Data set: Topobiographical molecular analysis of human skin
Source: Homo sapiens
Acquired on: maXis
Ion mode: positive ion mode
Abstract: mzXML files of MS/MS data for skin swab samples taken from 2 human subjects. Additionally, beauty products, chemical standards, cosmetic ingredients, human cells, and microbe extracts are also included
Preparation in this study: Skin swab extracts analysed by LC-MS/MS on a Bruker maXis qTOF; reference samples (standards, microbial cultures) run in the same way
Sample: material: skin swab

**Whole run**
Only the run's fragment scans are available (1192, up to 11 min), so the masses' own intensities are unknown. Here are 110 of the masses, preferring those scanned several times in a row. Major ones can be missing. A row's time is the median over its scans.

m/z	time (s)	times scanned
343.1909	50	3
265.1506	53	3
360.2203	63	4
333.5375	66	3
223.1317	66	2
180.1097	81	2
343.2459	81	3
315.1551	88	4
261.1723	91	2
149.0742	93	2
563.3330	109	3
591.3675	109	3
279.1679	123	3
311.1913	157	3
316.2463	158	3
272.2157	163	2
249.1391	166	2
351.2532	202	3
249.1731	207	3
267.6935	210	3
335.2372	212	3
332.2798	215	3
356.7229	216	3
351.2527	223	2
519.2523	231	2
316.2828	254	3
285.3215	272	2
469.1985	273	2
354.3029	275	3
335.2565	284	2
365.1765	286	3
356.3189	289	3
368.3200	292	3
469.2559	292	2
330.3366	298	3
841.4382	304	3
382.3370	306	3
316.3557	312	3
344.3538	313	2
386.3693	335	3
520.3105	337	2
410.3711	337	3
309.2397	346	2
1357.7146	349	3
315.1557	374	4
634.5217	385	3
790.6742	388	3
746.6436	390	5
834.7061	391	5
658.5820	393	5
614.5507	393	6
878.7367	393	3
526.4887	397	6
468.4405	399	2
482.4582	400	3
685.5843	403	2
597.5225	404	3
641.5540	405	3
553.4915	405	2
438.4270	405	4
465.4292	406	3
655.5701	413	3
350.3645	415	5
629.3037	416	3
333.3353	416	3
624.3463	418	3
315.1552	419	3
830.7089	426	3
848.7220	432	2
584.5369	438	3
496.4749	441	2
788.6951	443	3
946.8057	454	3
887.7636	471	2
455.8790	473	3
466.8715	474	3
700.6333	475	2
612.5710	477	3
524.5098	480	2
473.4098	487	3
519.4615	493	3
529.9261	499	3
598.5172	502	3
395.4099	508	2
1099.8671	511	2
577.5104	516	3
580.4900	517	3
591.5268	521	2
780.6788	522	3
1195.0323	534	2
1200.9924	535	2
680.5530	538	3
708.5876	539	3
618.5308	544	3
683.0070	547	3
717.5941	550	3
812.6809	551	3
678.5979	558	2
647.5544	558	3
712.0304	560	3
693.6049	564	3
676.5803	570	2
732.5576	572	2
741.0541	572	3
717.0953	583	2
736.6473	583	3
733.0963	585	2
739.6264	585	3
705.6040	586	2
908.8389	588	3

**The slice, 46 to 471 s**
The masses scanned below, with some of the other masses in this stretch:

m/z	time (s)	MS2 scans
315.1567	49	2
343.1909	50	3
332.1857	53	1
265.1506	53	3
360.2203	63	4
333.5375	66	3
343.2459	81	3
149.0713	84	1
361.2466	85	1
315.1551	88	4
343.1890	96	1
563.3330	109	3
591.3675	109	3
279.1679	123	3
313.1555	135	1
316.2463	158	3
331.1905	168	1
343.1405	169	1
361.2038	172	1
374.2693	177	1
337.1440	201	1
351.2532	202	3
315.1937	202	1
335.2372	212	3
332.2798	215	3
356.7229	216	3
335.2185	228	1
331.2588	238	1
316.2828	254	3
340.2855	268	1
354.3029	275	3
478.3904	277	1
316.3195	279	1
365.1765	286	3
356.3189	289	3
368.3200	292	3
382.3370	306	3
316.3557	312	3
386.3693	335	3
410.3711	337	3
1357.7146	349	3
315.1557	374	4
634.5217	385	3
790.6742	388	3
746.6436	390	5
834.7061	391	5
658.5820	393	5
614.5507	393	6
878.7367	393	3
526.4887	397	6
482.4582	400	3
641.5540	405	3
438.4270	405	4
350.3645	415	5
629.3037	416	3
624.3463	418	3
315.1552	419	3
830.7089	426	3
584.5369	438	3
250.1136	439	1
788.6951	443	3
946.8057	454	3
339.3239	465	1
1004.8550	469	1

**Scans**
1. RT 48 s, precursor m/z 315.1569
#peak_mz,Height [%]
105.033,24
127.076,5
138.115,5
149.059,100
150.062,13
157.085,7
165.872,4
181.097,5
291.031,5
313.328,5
Tentative composition C17H24NaO4+. Confidence 0.54.
Candidates for C17H24O4 [M+Na]+, with the chance of each:
  19% 2-octanoyloxyethyl benzoate, CCCCCCCC(=O)OCCOC(=O)c1ccccc1
  5% 2-(2-ethylhexanoyloxy)ethyl benzoate, CCCCC(CC)C(=O)OCCOC(=O)c1ccccc1
  76% none of these

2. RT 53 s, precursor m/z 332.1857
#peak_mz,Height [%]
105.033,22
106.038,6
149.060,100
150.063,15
Tentative composition C19H26NO4+. Confidence 0.76. Likely class: Benzene and substituted derivatives.

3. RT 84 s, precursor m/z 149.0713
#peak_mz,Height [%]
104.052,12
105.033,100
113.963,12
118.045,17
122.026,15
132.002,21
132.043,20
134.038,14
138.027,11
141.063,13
Precursor loses NH3 to 132.043. Assigned ions: 132.043 C8H6NO+, 105.033 C7H5O+. Tentative composition C8H9N2O+. Confidence 0.53.

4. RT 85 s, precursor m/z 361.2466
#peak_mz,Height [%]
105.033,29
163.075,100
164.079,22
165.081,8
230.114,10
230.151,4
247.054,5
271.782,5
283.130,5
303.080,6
Assigned product ions: 230.151 C15H20NO+, 230.114 C14H16NO2+, 163.075 C10H11O2+, 105.033 C7H5O+. Ion C21H33N2O3+, likely [M+H]+ of C21H32N2O3; structure open. Confidence 0.74.

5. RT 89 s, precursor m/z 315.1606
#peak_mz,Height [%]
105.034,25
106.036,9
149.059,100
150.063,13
Tentative composition C19H23O4+. A better scan would help confirm this. Confidence 0.66.
Candidates for C19H22O4 [M+H]+, with the chance of each:
  9% 2-(4-butoxyphenoxy)ethyl benzoate, CCCCOc1ccc(OCCOC(=O)c2ccccc2)cc1
  3% 2-[1-(4-ethylphenoxy)ethoxy]ethyl benzoate, CCc1ccc(OC(C)OCCOC(=O)c2ccccc2)cc1
  3% 2-[2-(1-phenylethoxy)ethoxy]ethyl benzoate, CC(OCCOCCOC(=O)c1ccccc1)c1ccccc1
  85% none of these

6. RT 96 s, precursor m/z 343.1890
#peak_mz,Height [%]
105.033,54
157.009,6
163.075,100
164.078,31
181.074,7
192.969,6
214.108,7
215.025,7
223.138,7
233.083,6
Tentative composition C21H27O4+. A better scan would help confirm this. Confidence 0.80.

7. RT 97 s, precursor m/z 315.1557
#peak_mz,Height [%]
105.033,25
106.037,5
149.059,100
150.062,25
Tentative composition C19H23O4+. A better scan would help confirm this. Confidence 0.55.
Candidates for C19H22O4 [M+H]+, with the chance of each:
  8% 2-(4-butoxyphenoxy)ethyl benzoate, CCCCOc1ccc(OCCOC(=O)c2ccccc2)cc1
  3% 2-[1-(4-ethylphenoxy)ethoxy]ethyl benzoate, CCc1ccc(OC(C)OCCOC(=O)c2ccccc2)cc1
  3% 2-[2-(1-phenylethoxy)ethoxy]ethyl benzoate, CC(OCCOCCOC(=O)c1ccccc1)c1ccccc1
  86% none of these

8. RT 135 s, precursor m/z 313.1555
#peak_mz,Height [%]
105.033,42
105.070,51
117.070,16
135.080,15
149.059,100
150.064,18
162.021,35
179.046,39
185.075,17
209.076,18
Assigned product ions: 149.059 C9H9O2+, 117.070 C9H9+, 105.070 C8H9+, 105.033 C7H5O+. Tentative composition C18H21N2O3+. Confidence 0.54.

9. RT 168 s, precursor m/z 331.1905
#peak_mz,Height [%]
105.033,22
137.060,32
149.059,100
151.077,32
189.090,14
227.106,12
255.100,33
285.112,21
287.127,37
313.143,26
Tentative composition C20H27O4+. Confidence 0.79.

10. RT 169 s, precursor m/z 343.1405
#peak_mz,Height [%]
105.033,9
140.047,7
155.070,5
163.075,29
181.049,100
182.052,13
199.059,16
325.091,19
Tentative composition C17H19N4O4+. A better scan would help confirm this. Confidence 0.74.

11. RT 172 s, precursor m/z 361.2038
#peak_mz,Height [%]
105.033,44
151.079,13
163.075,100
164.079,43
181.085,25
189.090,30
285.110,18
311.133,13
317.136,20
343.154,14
Tentative composition C21H29O5+. A better scan would help confirm this. Confidence 0.73.

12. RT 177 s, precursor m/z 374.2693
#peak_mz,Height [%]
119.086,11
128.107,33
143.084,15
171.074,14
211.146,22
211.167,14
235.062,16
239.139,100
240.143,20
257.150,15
Tentative composition C23H36NO3+. Much of the strong signal is not assigned to this ion.

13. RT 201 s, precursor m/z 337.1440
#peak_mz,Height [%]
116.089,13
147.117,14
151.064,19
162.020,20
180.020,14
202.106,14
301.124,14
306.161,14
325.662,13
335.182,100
Precursor loses 2 H2O to 301.124. Tentative composition C19H22NaO4+. This ion alone may not settle the call.

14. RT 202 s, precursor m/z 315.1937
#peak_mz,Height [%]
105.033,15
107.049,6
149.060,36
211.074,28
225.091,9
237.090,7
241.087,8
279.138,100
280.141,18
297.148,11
Probably not a sample metabolite as such: calcium adduct ion, CaC12H32N2O3Na+. Confidence 0.53.

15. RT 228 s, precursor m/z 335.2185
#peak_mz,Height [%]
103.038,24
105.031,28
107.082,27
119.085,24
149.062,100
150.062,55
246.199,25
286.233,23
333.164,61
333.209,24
Tentative composition C20H31O4+. A better scan would help confirm this.

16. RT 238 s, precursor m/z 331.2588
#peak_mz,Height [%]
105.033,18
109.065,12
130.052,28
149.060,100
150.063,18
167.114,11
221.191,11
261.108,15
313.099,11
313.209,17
Tentative composition C20H36NaO2+. This ion alone may not settle the call.

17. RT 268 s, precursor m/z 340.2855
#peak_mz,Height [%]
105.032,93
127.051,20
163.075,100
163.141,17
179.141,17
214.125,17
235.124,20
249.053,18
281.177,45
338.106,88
Fragment formulas: 163.075 C10H11O2+, 105.032 C7H5O+. Tentative composition C20H38NO3+.

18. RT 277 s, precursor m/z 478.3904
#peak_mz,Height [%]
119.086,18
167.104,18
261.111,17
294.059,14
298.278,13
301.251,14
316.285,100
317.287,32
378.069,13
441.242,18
Tentative composition C29H52NO4+.

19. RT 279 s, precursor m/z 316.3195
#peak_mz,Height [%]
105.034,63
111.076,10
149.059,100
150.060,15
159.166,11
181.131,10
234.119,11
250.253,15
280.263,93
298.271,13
Tentative composition C19H42NO2+. A better scan would help confirm this.

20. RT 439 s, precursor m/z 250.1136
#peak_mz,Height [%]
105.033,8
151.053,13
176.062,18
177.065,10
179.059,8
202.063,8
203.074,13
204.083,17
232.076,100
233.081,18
Probably not a sample metabolite as such: calcium adduct ion, CaC12H20NO2+. Confidence 0.71.

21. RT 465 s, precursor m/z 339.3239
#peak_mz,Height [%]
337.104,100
Tentative composition C22H43O2+. A better scan would help confirm this. Much of the strong signal is not assigned to this ion.

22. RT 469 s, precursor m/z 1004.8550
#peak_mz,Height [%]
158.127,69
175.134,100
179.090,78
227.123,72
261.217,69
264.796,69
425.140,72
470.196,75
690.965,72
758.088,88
Tentative composition C65H114NO6+.

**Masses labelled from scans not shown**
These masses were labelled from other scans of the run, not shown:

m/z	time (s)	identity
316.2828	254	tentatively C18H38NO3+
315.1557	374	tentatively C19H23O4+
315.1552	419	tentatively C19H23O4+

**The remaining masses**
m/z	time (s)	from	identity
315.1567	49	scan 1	tentatively C17H24NaO4+
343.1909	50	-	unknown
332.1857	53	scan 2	tentatively C19H26NO4+
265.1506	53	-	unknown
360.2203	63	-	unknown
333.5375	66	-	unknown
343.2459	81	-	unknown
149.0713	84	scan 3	tentatively C8H9N2O+
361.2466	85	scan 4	probably C21H32N2O3 [M+H]+
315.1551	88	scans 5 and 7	tentatively C19H23O4+
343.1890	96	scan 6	tentatively C21H27O4+
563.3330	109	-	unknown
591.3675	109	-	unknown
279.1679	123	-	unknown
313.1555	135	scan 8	tentatively C18H21N2O3+
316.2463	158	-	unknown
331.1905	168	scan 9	tentatively C20H27O4+
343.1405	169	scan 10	tentatively C17H19N4O4+
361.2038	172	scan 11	tentatively C21H29O5+
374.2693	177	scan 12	tentatively C23H36NO3+ (the spectrum may be mixed)
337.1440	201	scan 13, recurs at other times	tentatively C19H22NaO4+ (perhaps background, or a peak's tail)
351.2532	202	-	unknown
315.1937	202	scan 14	probably a calcium adduct ion
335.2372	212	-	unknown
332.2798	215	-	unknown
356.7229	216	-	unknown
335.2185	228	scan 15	tentatively C20H31O4+
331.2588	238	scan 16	tentatively C20H36NaO2+
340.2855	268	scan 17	tentatively C20H38NO3+
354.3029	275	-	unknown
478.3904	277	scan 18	tentatively C29H52NO4+
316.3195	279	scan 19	tentatively C19H42NO2+
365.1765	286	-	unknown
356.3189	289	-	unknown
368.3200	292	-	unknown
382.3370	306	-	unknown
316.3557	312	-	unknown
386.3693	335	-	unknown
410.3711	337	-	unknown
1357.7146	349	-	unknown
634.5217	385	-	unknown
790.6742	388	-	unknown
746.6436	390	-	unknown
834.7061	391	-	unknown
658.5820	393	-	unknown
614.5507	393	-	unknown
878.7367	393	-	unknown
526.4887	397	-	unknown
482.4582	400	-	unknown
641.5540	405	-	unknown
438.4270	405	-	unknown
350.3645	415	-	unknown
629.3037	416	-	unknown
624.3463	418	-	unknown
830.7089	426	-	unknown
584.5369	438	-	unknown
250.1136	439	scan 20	probably a calcium adduct ion
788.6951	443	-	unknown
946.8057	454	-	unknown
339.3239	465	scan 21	tentatively C22H43O2+ (the spectrum may be mixed)
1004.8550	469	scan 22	tentatively C65H114NO6+